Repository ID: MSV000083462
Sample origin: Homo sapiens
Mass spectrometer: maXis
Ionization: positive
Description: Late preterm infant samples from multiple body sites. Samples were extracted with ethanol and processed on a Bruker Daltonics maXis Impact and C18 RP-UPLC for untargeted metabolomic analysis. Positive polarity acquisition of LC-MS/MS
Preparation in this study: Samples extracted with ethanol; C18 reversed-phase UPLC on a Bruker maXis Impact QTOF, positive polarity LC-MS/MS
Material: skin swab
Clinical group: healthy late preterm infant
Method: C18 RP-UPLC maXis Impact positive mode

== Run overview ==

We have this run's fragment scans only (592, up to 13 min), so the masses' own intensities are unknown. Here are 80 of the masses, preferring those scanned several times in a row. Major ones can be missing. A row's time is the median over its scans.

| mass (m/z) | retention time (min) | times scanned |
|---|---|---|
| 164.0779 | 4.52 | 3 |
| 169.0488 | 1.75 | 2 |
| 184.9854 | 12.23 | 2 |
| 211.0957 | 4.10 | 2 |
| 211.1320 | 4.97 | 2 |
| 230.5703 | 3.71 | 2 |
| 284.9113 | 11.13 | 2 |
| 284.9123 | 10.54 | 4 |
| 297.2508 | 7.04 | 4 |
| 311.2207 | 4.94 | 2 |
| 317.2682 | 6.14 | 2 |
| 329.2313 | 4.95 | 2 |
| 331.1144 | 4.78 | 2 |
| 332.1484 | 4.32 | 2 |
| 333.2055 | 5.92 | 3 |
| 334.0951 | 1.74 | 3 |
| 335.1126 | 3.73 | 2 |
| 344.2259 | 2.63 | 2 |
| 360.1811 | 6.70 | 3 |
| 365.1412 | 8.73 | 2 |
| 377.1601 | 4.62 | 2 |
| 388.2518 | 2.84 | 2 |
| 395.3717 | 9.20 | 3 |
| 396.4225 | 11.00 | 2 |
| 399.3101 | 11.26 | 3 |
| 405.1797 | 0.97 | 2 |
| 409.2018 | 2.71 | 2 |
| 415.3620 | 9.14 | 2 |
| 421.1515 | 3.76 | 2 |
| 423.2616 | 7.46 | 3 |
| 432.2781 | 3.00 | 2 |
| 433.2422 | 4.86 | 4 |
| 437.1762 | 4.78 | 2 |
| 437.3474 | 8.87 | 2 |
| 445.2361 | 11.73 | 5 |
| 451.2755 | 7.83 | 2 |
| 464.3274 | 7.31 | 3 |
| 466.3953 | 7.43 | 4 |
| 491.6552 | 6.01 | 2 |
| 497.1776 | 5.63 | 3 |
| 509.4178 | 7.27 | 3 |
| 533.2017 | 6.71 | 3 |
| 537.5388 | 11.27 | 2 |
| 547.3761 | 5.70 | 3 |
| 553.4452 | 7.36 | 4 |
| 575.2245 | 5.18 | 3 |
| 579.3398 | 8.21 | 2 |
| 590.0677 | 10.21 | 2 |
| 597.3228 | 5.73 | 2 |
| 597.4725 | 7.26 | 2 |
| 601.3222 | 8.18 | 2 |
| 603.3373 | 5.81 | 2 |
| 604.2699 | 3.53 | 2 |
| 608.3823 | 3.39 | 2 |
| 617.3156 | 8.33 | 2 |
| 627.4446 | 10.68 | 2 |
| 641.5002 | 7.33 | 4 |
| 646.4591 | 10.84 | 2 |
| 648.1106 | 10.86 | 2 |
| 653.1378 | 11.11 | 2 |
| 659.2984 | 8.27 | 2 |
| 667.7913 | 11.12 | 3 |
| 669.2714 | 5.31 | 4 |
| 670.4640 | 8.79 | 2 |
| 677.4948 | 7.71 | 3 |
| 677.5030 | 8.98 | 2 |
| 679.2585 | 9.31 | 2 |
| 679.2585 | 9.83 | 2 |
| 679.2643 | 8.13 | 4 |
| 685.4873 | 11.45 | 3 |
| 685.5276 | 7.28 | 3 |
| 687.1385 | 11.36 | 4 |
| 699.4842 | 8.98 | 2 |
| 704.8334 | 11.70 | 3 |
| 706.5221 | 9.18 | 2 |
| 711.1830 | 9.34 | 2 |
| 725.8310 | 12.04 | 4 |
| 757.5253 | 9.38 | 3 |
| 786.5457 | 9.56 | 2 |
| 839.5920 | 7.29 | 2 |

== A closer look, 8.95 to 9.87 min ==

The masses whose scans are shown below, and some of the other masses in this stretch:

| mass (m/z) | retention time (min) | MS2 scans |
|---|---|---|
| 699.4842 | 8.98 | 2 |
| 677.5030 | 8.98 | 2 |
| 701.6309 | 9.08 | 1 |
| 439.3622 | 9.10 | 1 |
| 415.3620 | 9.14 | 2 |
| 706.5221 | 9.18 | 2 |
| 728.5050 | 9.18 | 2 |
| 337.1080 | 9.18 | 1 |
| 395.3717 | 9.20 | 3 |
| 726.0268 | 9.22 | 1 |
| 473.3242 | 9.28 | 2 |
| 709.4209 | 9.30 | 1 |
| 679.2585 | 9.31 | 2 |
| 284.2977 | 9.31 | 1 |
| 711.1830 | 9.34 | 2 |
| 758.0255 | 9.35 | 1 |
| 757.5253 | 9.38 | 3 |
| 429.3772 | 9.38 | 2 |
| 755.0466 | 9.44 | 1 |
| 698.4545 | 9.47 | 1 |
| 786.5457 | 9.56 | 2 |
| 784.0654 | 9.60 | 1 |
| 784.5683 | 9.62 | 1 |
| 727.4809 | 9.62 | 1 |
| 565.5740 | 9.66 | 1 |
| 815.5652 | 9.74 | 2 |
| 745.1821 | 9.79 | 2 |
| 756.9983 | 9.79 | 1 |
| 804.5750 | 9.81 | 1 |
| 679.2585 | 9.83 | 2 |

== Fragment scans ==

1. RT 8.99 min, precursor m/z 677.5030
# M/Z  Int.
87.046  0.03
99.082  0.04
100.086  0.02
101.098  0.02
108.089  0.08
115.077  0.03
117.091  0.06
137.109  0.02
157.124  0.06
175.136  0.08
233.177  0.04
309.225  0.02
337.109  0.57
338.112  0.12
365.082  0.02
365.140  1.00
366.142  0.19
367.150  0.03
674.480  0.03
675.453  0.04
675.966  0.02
Tentative composition C37H70N2NaO7+. This scan alone may not settle the call.

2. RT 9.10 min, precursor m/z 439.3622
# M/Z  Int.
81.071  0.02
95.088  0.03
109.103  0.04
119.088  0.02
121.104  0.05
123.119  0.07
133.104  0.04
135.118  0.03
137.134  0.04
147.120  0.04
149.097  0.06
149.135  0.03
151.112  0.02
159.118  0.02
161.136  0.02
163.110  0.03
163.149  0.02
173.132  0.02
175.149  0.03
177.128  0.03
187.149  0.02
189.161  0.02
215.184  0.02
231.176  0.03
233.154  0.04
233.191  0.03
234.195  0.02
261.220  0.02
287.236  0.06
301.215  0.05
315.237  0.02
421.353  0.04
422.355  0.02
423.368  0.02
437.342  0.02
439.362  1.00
Likely formula C30H46O2 ([M+H]+, ion C30H47O2+). Confidence 0.88. Class: Prenol lipids. This scan alone may not settle the call.
Structure candidates for C30H46O2 [M+H]+, most likely first:
  Olean-12-ene-3,11-dione, CC1(C)CCC2(C)CCC3(C)C(=CC(=O)C4C5(C)CCC(=O)C(C)(C)C5CCC43C)C2C1 0.24
  CC1CCC2(C)CCC3(C)C(=CC(=O)C4C5(C)CCC(=O)C(C)(C)C5CCC43C)C2C1C 0.13
  CC1(CO)CCC2(C)CCC3(C)C(=CC(=O)C4C5(C)CC=CC(C)(C)C5CCC43C)C2C1 0.10
  something else 0.53
Assigned peaks:
  81.071 = C6H9+
  109.103 = C8H13+
  135.118 = C10H15+
  137.134 = C10H17+
  149.097 = C10H13O+
  151.112 = C10H15O+
  159.118 = C12H15+
  163.149 = C12H19+
  173.132 = C13H17+
  175.149 = C13H19+
  177.128 = C12H17O+
  187.149 = C14H19+
  231.176 = C16H23O+
  233.154 = C15H21O2+
  233.191 = C16H25O+
  261.220 = C18H29O+
  287.236 = C20H31O+
  301.215 = C20H29O2+
  439.362 = C30H47O2+ precursor

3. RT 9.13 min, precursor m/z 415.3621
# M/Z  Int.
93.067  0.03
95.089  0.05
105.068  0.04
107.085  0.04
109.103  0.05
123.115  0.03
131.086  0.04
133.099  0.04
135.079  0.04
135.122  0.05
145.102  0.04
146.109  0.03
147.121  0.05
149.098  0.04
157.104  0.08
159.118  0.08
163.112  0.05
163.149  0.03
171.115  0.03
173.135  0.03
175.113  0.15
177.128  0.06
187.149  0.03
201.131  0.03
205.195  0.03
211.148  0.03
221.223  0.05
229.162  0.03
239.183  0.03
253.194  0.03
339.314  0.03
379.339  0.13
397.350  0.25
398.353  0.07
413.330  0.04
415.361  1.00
Likely formula C28H46O2 ([M+H]+, ion C28H47O2+). Confidence 0.81.
Structure candidates for C28H46O2 [M+H]+, most likely first:
  CC(C)C(C)CCC(C)C1CCC2C3C(C=O)=C4CC(O)CCC4(C)C3CCC12C 0.17
  7-Ketocampesterol, CC(C)C(C)CCC(C)C1CCC2C3C(=O)C=C4CC(O)CCC4(C)C3CCC12C 0.12
  CCC(CCCC1CCC2C3C(=O)C=C4CC(O)CCC4(C)C3CCC12C)C(C)C 0.03
  something else 0.68
Assigned peaks:
  107.085 = C8H11+
  109.103 = C8H13+
  123.115 = C9H15+
  131.086 = C10H11+
  135.079 = C9H11O+
  145.102 = C11H13+
  149.098 = C10H13O+
  159.118 = C12H15+
  163.112 = C11H15O+
  163.149 = C12H19+
  175.113 = C12H15O+
  177.128 = C12H17O+
  187.149 = C14H19+
  205.195 = C15H25+
  211.148 = C16H19+
  379.339 = C28H43+ loss of 2 H2O
  397.350 = C28H45O+ loss of H2O
  415.361 = C28H47O2+ precursor

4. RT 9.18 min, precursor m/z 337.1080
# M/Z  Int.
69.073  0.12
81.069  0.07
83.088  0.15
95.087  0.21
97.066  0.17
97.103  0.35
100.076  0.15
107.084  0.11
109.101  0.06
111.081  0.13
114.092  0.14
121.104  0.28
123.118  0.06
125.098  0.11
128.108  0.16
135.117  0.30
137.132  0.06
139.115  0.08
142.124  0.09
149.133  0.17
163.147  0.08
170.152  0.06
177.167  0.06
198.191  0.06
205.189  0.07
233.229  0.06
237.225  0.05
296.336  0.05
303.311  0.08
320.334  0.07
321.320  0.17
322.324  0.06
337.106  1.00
Tentative composition C18H18NaO5+. This scan alone may not settle the call.

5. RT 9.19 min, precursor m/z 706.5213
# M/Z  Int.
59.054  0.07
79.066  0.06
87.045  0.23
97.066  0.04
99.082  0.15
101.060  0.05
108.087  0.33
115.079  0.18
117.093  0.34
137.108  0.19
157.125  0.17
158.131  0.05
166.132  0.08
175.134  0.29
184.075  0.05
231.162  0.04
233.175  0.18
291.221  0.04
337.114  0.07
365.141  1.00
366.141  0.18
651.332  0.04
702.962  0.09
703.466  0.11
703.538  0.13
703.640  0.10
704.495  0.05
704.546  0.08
Tentative composition C41H73NO6P+. This ion alone may not settle the call.

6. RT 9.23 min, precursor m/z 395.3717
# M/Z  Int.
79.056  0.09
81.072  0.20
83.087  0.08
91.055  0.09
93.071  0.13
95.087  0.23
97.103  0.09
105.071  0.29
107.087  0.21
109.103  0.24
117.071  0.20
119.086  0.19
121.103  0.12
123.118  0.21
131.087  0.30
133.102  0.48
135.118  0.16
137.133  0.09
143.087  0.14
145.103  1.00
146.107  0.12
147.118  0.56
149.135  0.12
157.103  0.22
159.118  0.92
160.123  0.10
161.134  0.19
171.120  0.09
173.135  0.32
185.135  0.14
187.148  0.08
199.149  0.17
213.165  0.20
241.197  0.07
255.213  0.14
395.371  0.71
Tentative composition C29H47+. This scan alone may not settle the call. Confidence 0.83.
Structure candidates, most likely first:
  Ikshusterol, CCC(CCC(C)C1CCC2C3C(O)C=C4CC(O)CCC4(C)C3CCC12C)C(C)C as [M+H-2H2O]+ 0.13
  Stigmast-4-ene-3,6-diol, CCC(CCC(C)C1CCC2C3CC(O)C4=CC(O)CCC4(C)C3CCC12C)C(C)C as [M+H-2H2O]+ 0.03
  CCC(CCC(C)C1CCC2C3C=CC4=CC=CCC4(C)C3CCC12C)C(C)C as [M+H]+ 0.03
  something else 0.81
Assigned peaks:
  79.056 = C6H7+
  81.072 = C6H9+
  83.087 = C6H11+
  91.055 = C7H7+
  93.071 = C7H9+
  95.087 = C7H11+
  97.103 = C7H13+
  105.071 = C8H9+
  107.087 = C8H11+
  117.071 = C9H9+
  119.086 = C9H11+
  123.118 = C9H15+
  131.087 = C10H11+
  133.102 = C10H13+
  135.118 = C10H15+
  137.133 = C10H17+
  143.087 = C11H11+
  145.103 = C11H13+
  147.118 = C11H15+
  157.103 = C12H13+
  159.118 = C12H15+
  161.134 = C12H17+
  185.135 = C14H17+
  187.148 = C14H19+
  199.149 = C15H19+
  213.165 = C16H21+
  241.197 = C18H25+
  255.213 = C19H27+
  395.371 = C29H47+ precursor

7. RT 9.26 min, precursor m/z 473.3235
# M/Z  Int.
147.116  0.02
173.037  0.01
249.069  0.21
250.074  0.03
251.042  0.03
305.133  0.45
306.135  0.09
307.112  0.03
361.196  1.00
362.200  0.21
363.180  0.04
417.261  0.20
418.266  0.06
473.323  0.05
Likely formula C29H45O3P ([M+H]+, ion C29H46O3P+). Confidence 0.86. Class: Benzene and substituted derivatives. This scan alone may not settle the call.
Structure candidates for C29H45O3P [M+H]+, most likely first:
  CC(C)(C)c1ccc(OP(C)(=O)Oc2ccc(C(C)(C)C)cc2C(C)(C)C)c(C(C)(C)C)c1 0.20
  bis(2,4-ditert-butylphenyl) methyl phosphite, COP(Oc1ccc(C(C)(C)C)cc1C(C)(C)C)Oc1ccc(C(C)(C)C)cc1C(C)(C)C 0.11
  Cc1cc(C(C)(C)C)c(OP(O)Oc2ccc(C(C)(C)C)cc2C(C)(C)C)c(C(C)(C)C)c1 0.09
  something else 0.60
Assigned peaks:
  305.133 = C17H22O3P+
  361.196 = C21H30O3P+
  417.261 = C25H38O3P+ loss of C4H8
  473.323 = C29H46O3P+ precursor

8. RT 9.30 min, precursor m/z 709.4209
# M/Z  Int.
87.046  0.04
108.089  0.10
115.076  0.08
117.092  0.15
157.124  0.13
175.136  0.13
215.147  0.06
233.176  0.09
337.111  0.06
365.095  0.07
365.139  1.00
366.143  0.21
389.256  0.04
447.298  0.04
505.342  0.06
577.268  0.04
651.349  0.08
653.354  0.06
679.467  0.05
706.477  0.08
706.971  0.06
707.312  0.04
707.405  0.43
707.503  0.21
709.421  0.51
Unassigned.

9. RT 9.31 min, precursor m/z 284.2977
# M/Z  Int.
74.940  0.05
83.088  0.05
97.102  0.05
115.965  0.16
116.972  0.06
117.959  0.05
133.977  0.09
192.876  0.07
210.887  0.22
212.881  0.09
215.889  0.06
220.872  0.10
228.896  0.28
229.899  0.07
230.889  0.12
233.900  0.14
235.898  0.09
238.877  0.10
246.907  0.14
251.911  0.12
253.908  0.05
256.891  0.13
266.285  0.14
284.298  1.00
Likely inorganic or metal-containing ion. Confidence 0.80.

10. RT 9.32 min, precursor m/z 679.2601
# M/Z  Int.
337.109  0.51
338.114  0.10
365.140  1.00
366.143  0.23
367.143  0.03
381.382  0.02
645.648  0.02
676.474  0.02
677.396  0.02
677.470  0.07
Formula candidates: C33H43O15+ 0.34.

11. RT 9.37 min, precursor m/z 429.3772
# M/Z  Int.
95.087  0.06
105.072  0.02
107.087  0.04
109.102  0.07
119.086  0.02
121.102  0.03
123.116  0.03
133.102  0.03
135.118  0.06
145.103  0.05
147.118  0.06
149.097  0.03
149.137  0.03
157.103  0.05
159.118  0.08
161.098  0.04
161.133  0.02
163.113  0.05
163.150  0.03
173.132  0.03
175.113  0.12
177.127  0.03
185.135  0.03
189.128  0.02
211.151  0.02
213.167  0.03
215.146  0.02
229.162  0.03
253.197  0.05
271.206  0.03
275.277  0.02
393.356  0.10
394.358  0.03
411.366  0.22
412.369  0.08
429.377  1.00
Tentatively CCC(CCC(C)C1CCC2C3C(=O)C=C4CC(O)CCC4(C)C3CCC12C)C(C)C or a related isomer (C29H48O2, [M+H]+). Confidence 0.51. Class: Steroids and steroid derivatives.
Structure candidates for C29H48O2 [M+H]+, most likely first:
  CCC(CCC(C)C1CCC2C3C(=O)C=C4CC(O)CCC4(C)C3CCC12C)C(C)C 0.35
  CCC(CCC(C)C1CCC2C3C(C=O)=C4CC(O)CCC4(C)C3CCC12C)C(C)C 0.07
  Stigmastane-3,6-dione, CCC(CCC(C)C1CCC2C3CC(=O)C4CC(=O)CCC4(C)C3CCC12C)C(C)C 0.05
  something else 0.53
Assigned peaks:
  95.087 = C7H11+
  105.072 = C8H9+
  107.087 = C8H11+
  109.102 = C8H13+
  119.086 = C9H11+
  121.102 = C9H13+
  123.116 = C9H15+
  133.102 = C10H13+
  135.118 = C10H15+
  145.103 = C11H13+
  147.118 = C11H15+
  149.097 = C10H13O+
  157.103 = C12H13+
  159.118 = C12H15+
  161.098 = C11H13O+
  161.133 = C12H17+
  163.113 = C11H15O+
  163.150 = C12H19+
  173.132 = C13H17+
  175.113 = C12H15O+
  177.127 = C12H17O+
  185.135 = C14H17+
  189.128 = C13H17O+
  229.162 = C16H21O+
  271.206 = C19H27O+
  393.356 = C29H45+ loss of 2 H2O
  411.366 = C29H47O+ loss of H2O
  429.377 = C29H49O2+ precursor

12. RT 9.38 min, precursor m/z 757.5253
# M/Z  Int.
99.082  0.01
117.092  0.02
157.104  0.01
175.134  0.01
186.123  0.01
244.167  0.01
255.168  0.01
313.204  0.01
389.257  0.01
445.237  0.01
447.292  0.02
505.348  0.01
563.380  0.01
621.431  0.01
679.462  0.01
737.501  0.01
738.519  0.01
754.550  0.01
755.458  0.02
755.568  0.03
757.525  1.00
Tentative composition C42H75N2NaO6P+. This ion alone may not settle the call.

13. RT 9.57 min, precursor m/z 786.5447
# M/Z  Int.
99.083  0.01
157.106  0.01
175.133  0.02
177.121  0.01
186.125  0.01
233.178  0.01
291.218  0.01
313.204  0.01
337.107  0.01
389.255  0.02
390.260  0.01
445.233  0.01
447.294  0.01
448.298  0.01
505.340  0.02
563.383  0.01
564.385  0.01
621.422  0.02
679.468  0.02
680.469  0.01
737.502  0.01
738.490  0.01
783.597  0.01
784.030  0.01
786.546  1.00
Tentative composition C44H78NNaO7P+. This ion alone may not settle the call. Confidence 0.76.
Assigned peaks:
  175.133 = C9H19O3+
  186.125 = C11H17NNa+
  786.546 = C44H78NNaO7P+ precursor

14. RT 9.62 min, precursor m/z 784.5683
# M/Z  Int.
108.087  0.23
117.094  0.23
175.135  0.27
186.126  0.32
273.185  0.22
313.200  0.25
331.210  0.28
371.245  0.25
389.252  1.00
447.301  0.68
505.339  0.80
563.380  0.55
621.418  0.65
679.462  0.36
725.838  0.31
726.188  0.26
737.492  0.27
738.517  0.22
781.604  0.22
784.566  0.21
Tentative composition C44H83NO6PS+. This scan alone may not settle the call.

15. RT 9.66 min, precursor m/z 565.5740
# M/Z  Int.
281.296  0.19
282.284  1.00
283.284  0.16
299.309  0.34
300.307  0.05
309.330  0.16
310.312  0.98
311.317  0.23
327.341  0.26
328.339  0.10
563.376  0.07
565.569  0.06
Ion formula C36H73N2O2+; adduct and structure open. Confidence 1.00.
Assigned peaks:
  281.296 = C18H37N2+
  299.309 = C18H39N2O+
  309.330 = C20H41N2+
  310.312 = C20H40NO+
  327.341 = C20H43N2O+
  565.569 = C36H73N2O2+ precursor

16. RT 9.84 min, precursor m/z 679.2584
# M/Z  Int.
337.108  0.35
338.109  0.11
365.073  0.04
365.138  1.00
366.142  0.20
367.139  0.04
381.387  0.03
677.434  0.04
Formula candidates: C33H43O15+ 0.34; C31H44NaO15+ 0.16.

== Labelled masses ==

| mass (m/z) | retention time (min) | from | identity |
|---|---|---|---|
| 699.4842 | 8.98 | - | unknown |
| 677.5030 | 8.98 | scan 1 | tentatively C37H70N2NaO7+ |
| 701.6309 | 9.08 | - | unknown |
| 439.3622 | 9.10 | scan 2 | probably C30H46O2 [M+H]+ |
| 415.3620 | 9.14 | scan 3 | probably C28H46O2 [M+H]+ |
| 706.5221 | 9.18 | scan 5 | tentatively C41H73NO6P+ |
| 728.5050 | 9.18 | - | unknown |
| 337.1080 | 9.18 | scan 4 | tentatively C18H18NaO5+ |
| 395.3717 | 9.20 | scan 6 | tentatively C29H47+ |
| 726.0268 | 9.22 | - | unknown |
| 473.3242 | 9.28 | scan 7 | probably C29H45O3P [M+H]+ |
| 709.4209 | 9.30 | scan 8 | unknown |
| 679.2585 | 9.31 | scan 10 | unknown |
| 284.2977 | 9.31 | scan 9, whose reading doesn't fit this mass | unknown |
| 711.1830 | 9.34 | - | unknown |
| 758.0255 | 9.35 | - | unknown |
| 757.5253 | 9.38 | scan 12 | tentatively C42H75N2NaO6P+ |
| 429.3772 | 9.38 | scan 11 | tentatively CCC(CCC(C)C1CCC2C3C(=O)C=C4CC(O)CCC4(C)C3CCC12C)C(C)C or an isomer, C29H48O2 [M+H]+ |
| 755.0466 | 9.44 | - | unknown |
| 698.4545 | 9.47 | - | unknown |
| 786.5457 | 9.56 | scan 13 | tentatively C44H78NNaO7P+ |
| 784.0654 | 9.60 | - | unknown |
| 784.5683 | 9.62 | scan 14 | tentatively C44H83NO6PS+ |
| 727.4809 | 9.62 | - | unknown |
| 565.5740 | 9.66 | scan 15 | C36H73N2O2+ |
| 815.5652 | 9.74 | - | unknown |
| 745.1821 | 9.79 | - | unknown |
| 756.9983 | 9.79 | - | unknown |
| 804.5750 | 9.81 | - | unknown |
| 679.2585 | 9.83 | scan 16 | unknown |